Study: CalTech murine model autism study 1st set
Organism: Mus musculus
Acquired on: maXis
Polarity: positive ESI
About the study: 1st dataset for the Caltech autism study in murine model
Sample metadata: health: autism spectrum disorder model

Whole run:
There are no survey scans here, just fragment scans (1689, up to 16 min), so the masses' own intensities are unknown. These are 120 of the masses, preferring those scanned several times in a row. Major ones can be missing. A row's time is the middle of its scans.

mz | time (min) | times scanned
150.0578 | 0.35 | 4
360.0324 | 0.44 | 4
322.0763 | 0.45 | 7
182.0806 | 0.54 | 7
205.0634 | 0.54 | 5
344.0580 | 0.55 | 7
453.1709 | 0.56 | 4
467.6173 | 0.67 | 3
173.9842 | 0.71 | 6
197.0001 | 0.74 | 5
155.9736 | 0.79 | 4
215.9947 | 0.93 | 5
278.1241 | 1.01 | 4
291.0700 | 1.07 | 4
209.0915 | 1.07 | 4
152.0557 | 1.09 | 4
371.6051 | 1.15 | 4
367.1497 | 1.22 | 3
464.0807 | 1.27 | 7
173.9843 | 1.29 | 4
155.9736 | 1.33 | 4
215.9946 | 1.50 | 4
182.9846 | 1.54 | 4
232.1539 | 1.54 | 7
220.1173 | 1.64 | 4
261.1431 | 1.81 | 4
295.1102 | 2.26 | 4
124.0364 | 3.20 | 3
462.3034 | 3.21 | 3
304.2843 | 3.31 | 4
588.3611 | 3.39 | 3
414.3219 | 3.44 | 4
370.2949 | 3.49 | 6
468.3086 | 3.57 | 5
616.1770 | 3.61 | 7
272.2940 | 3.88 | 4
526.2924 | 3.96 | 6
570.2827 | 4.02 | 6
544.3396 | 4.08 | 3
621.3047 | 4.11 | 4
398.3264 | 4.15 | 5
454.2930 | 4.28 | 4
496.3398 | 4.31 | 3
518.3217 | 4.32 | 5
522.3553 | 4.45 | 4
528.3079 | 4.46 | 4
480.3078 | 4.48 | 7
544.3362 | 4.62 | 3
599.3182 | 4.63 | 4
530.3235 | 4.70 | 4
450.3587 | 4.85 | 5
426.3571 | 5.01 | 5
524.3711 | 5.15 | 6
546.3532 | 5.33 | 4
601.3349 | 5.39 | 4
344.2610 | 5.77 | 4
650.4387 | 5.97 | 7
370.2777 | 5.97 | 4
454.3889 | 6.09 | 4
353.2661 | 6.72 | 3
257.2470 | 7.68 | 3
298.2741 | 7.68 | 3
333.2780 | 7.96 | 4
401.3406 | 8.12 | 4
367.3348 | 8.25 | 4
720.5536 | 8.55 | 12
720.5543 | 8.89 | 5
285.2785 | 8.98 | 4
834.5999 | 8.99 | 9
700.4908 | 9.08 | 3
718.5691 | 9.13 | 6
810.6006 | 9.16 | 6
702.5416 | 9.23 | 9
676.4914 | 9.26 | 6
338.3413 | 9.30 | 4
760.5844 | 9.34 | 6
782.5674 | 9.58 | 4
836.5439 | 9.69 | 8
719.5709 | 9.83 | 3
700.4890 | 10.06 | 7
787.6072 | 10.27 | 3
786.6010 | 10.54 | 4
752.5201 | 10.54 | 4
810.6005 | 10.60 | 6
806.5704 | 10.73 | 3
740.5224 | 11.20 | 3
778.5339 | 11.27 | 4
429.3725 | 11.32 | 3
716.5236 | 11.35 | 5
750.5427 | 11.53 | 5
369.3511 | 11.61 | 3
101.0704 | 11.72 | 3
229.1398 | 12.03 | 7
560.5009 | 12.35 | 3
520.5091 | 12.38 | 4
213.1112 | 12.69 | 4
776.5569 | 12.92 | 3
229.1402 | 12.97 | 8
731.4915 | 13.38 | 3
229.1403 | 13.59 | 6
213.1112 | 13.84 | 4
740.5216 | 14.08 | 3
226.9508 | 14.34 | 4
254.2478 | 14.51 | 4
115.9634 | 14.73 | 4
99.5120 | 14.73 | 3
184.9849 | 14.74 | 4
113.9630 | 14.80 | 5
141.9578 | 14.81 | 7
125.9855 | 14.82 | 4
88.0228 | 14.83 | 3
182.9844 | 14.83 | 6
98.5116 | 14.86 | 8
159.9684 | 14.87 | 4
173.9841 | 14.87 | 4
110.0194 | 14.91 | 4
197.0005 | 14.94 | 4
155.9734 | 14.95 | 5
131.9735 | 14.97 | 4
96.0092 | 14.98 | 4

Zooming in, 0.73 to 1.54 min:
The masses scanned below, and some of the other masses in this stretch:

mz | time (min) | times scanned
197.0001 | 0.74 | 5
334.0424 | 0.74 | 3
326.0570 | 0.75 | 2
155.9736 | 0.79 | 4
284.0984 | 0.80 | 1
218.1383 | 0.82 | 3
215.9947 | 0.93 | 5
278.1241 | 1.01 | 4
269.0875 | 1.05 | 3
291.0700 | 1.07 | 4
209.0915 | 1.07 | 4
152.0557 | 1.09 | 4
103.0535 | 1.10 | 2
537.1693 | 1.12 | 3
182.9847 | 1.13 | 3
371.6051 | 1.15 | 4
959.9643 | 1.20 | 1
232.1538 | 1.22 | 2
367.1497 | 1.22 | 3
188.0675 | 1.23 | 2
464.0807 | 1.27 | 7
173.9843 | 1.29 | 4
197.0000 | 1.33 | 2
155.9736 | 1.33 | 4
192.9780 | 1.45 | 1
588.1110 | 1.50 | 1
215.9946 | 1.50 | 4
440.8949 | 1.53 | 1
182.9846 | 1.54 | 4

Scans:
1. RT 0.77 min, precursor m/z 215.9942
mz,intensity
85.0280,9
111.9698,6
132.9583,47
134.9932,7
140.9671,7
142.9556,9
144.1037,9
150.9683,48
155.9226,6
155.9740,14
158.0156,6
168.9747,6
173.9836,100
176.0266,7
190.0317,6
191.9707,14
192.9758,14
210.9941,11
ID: Reads as inorganic or metal-containing ion. Confidence 0.80.

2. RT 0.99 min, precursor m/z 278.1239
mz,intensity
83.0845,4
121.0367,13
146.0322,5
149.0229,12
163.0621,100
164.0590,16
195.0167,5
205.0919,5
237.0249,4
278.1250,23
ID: [M+H]+ of C12H15N5O3; best candidate, uncertain: Queuine, Nc1nc2[nH]cc(CNC3C=CC(O)C3O)c2c(=O)[nH]1. Confidence 0.56. Class: Pyrrolopyrimidines.
Ranked candidates for C12H15N5O3 [M+H]+: Queuine, Nc1nc2[nH]cc(CNC3C=CC(O)C3O)c2c(=O)[nH]1 0.56; not listed 0.44
Fragment ions: 83.0845: C6H11+; 149.0229: C8H5O3+; 163.0621: C9H9NO2+•; 278.1250: C12H16N5O3+ (precursor)

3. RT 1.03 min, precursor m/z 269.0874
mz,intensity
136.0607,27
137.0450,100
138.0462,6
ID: [M+H]+ of C10H12N4O5: Inosine, O=c1nc[nH]c2c1ncn2C1OC(CO)C(O)C1O. Confidence 0.91. Class: Purine nucleosides.
Ranked candidates for C10H12N4O5 [M+H]+: Inosine, O=c1nc[nH]c2c1ncn2C1OC(CO)C(O)C1O 0.91; not listed 0.09
Fragment ions: 136.0607: C4H10NO4+; 137.0450: C5H5N4O+ from *n1cnc2c(=O)nc[nH]c21

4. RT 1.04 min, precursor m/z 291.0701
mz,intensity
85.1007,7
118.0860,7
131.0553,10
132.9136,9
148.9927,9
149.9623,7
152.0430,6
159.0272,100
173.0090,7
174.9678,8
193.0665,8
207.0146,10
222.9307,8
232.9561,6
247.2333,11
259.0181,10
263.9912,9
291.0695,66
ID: Elutes with scan 3, and the two masses fit one molecule, C10H12N4O5, as [M+H]+ there and [M+Na]+ here. [M+Na]+ of C10H12N4O5; best candidate, uncertain: Inosine, O=c1nc[nH]c2c1ncn2C1OC(CO)C(O)C1O. Confidence 0.69. Class: Purine nucleosides. This scan alone may not settle the call.
Ranked candidates for C10H12N4O5 [M+Na]+: Inosine, O=c1nc[nH]c2c1ncn2C1OC(CO)C(O)C1O 0.69; Allopurinol riboside, OCC1OC(n2ncc3c(O)ncnc32)C(O)C1O 0.04; not listed 0.27
Fragment ions: 152.0430: C4H7N3NaO2+; 159.0272: C5H4N4NaO+; 291.0695: C10H12N4NaO5+ (precursor)

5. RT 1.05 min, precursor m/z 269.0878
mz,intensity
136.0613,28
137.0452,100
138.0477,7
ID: [M+H]+ of C10H12N4O5: Inosine, O=c1nc[nH]c2c1ncn2C1OC(CO)C(O)C1O. Confidence 0.91. Class: Purine nucleosides.
Ranked candidates for C10H12N4O5 [M+H]+: Inosine, O=c1nc[nH]c2c1ncn2C1OC(CO)C(O)C1O 0.91; not listed 0.09
Fragment ions: 137.0452: C5H5N4O+ from *n1cnc2c(=O)nc[nH]c21

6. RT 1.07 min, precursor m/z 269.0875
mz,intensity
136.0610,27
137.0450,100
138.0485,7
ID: [M+H]+ of C10H12N4O5: Inosine, O=c1nc[nH]c2c1ncn2C1OC(CO)C(O)C1O. Confidence 0.91. Class: Purine nucleosides.
Ranked candidates for C10H12N4O5 [M+H]+: Inosine, O=c1nc[nH]c2c1ncn2C1OC(CO)C(O)C1O 0.91; not listed 0.09
Fragment ions: 136.0610: C4H10NO4+; 137.0450: C5H5N4O+ from *n1cnc2c(=O)nc[nH]c21

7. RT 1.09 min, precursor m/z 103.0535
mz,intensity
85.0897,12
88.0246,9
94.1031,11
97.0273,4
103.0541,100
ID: Tentative composition C8H7+. This scan alone may not settle the call.

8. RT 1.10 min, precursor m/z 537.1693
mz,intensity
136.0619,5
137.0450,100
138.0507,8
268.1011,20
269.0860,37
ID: Elutes with scan 3, and the two masses fit one molecule, C10H12N4O5, as [M+H]+ there and [2M+H]+ here. The ion is then C20H25N8O10+.
Fragment ions: 136.0619: C5H6N5+; 268.1011: C9H18NO8+; 269.0860: C9H17O9+

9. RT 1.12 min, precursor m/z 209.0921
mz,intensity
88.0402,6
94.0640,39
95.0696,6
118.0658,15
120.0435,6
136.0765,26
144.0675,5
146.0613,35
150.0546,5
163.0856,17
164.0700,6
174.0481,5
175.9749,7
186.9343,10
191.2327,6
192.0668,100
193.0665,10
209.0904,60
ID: [M+H]+ of C10H12N2O3; best candidate, uncertain: Kynurenine, Nc1ccccc1C(=O)CC(N)C(=O)O.

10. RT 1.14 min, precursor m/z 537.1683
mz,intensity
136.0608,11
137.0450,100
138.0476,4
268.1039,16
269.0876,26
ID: Elutes with scan 3, and the two masses fit one molecule, C10H12N4O5, as [M+H]+ there and [2M+H]+ here. The ion is then C20H25N8O10+.
Fragment ions: 268.1039: C10H14N5O4+

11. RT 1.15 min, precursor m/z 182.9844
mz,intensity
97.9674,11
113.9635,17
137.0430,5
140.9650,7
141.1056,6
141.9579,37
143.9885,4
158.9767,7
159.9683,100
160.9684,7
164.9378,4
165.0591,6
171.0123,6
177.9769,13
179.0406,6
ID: Reads as inorganic or metal-containing ion. Confidence 0.80.

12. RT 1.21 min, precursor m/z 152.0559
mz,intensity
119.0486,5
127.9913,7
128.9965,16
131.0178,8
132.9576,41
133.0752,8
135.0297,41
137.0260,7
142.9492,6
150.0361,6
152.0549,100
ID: Composition C5H6N5O+; not identified further. This scan alone may not settle the call.

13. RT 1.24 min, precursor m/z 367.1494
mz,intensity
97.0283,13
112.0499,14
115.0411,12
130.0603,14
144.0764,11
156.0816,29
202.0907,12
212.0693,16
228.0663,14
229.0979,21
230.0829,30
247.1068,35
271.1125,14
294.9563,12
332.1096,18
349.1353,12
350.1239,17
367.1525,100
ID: Low-mass fragments fit 144.0764 C5H10N3O2+, 112.0499 C4H6N3O+, 97.0283 C5H5O2+.

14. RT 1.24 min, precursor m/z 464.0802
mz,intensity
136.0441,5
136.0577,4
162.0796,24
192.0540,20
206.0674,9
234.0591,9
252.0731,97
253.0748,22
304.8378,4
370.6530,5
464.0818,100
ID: [M+H]+ of C14H18N5O11P. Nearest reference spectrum 2-[[9-[(2S,3S,4R,5R)-3,4-dihydroxy-5-(phosphonooxymethyl)oxolan-2-yl]purin-6-yl]amino]butanedioic acid, C(OP(=O)(O)O)C1OC(n2cnc3c(NC(CC(=O)O)C(=O)O)ncnc32)C(O)C1O; the fit is partial, so an isomer is as likely. (Nucleosides, nucleotides, and analogues > Purine nucleotides)

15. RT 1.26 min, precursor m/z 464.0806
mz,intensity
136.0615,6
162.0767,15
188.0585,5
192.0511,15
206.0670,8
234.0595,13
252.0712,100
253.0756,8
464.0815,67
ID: Formula C14H18N5O11P, ion [M+H]+. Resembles 2-[[9-[(2S,3S,4R,5R)-3,4-dihydroxy-5-(phosphonooxymethyl)oxolan-2-yl]purin-6-yl]amino]butanedioic acid (O=C(O)CC(Nc1ncnc2c1ncn2C1OC(COP(=O)(O)O)C(O)C1O)C(=O)O) but not peak for peak; possibly an isomer. Belongs to Nucleosides, nucleotides, and analogues / Purine nucleotides.
Fragment ions: 136.0615: C5H6N5+; 162.0767: C7H8N5+; 192.0511: C7H6N5O2+; 206.0670: C8H8N5O2+; 464.0815: C14H19N5O11P+ (precursor)

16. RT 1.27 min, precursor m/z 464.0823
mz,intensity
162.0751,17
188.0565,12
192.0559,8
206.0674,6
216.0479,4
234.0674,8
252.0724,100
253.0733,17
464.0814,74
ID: Formula C14H18N5O11P, ion [M+H]+. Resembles 2-[[9-[(2S,3S,4R,5R)-3,4-dihydroxy-5-(phosphonooxymethyl)oxolan-2-yl]purin-6-yl]amino]butanedioic acid (OC1C(O)C(COP(=O)(O)O)OC1n1cnc2c(NC(CC(=O)O)C(=O)O)ncnc21) but not peak for peak; possibly an isomer. Compound class: Nucleosides, nucleotides, and analogues > Purine nucleotides.
Fragment ions: 162.0751: C6H12NO4+; 188.0565: C8H6N5O+; 252.0724: C9H10N5O4+; 464.0814: C14H19N5O11P+ (precursor)

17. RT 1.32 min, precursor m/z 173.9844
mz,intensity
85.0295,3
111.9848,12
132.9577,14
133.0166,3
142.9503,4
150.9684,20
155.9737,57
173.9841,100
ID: Reads as inorganic or metal-containing ion. Confidence 0.80.

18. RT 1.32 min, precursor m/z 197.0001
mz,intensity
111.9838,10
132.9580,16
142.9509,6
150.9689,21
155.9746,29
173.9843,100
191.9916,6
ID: Reads as inorganic or metal-containing ion. Confidence 0.80.

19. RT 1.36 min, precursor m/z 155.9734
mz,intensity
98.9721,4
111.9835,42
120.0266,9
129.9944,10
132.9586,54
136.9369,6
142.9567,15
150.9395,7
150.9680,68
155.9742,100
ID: Reads as inorganic or metal-containing ion. Confidence 0.80.

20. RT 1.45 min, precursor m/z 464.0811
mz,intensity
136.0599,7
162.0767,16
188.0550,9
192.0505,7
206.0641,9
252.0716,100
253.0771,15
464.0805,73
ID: Level 2: 2-[[9-[(2S,3S,4R,5R)-3,4-dihydroxy-5-(phosphonooxymethyl)oxolan-2-yl]purin-6-yl]amino]butanedioic acid | C14H18N5O11P | [M+H]+ | O=C(O)CC(Nc1ncnc2c1ncn2C1OC(COP(=O)(O)O)C(O)C1O)C(=O)O. (Nucleosides, nucleotides, and analogues > Purine nucleotides).
Fragment ions: 136.0599: C4H10NO4+; 162.0767: C7H8N5+; 188.0550: C7H10NO5+; 464.0805: C14H19N5O11P+ (precursor)

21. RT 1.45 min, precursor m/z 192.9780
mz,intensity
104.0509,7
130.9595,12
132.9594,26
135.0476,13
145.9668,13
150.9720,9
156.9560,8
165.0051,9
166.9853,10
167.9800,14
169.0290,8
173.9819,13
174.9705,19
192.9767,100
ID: Reads as inorganic or metal-containing ion. Confidence 0.65.

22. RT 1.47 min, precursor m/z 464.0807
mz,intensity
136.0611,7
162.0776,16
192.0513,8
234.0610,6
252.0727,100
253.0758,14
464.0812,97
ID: [M+H]+ of 2-[[9-[(2S,3S,4R,5R)-3,4-dihydroxy-5-(phosphonooxymethyl)oxolan-2-yl]purin-6-yl]amino]butanedioic acid (C14H18N5O11P); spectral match. C(=O)(O)C(CC(=O)O)Nc1ncnc2c1ncn2C1OC(COP(=O)(O)O)C(O)C1O. (Nucleosides, nucleotides, and analogues > Purine nucleotides).
Fragment ions: 136.0611: C5H6N5+ protonated adenine; 162.0776: C7H8N5+; 192.0513: C7H6N5O2+; 464.0812: C14H19N5O11P+ (precursor)

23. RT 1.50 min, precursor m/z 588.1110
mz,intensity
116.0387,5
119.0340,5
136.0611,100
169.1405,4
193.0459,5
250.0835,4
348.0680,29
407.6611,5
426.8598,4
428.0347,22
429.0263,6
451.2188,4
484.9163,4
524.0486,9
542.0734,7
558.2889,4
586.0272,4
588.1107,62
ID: Tentative composition C17H28N5O14P2+. Confidence 0.58. Class: Purine nucleotides.
Ranked candidates for C17H27N5O14P2 [M+H]+: Nc1ncnc2c1ncn2C1OC(COP(=O)(O)CP(=O)(O)OC2OC(CO)C(O)C(O)C2O)C(O)C1O 0.32; Nc1ncnc2c1ncn2C1OC(COP(=O)(O)OP(=O)(O)OC2CC(CO)C(O)C(O)C2O)C(O)C1O 0.11; CCOC1OC(COP(=O)(O)OP(=O)(O)OCC2OC(n3cnc4c(N)ncnc43)C(O)C2O)C(O)C1O 0.11; not listed 0.46
Fragment ions: 136.0611: C5H6N5+; 193.0459: C5H9N2O6+; 588.1107: C17H28N5O14P2+ (precursor)

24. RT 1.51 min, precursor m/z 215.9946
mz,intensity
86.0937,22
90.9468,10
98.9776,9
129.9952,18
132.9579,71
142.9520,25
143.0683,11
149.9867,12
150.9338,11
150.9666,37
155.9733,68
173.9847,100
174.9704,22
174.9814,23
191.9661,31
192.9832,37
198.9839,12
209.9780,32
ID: Reads as inorganic or metal-containing ion. Confidence 0.80.

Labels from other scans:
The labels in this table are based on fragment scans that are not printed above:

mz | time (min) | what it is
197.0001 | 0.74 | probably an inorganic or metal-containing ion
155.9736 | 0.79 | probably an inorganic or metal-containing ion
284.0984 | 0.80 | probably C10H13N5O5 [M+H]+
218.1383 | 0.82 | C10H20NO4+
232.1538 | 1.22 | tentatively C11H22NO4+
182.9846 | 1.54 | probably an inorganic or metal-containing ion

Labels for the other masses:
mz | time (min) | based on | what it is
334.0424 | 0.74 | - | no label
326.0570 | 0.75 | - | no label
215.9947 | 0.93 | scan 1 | probably an inorganic or metal-containing ion
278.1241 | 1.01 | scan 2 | tentatively Queuine, C12H15N5O3 [M+H]+
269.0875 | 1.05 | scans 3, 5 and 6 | Inosine, C10H12N4O5 [M+H]+
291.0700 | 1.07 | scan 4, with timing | probably [M+Na]+ of the molecule that gives 269.0875 (Inosine)
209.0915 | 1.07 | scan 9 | tentatively Kynurenine, C10H12N2O3 [M+H]+
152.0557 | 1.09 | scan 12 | probably C5H6N5O+
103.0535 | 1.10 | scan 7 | tentatively C8H7+
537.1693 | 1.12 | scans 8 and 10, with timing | probably [2M+H]+ of the molecule that gives 269.0875 (Inosine)
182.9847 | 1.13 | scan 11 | probably an inorganic or metal-containing ion
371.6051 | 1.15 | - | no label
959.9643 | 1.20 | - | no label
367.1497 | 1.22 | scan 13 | no label
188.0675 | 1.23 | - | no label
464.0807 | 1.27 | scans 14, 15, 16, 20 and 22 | putatively 2-[[9-[(2S,3S,4R,5R)-3,4-dihydroxy-5-(phosphonooxymethyl)oxolan-2-yl]purin-6-yl]amino]butanedioic acid, C14H18N5O11P [M+H]+
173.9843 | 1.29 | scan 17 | probably an inorganic or metal-containing ion
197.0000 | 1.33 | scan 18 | probably an inorganic or metal-containing ion
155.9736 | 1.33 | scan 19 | probably an inorganic or metal-containing ion
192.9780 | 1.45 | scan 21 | probably an inorganic or metal-containing ion
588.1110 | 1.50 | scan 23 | tentatively C17H28N5O14P2+
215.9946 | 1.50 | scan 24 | probably an inorganic or metal-containing ion
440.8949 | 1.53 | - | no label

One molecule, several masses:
- At 1.05 min, 3 masses probably come from one molecule, Inosine (C10H12N4O5): 269.0875 [M+H]+, 291.0700 [M+Na]+ and 537.1693 [2M+H]+.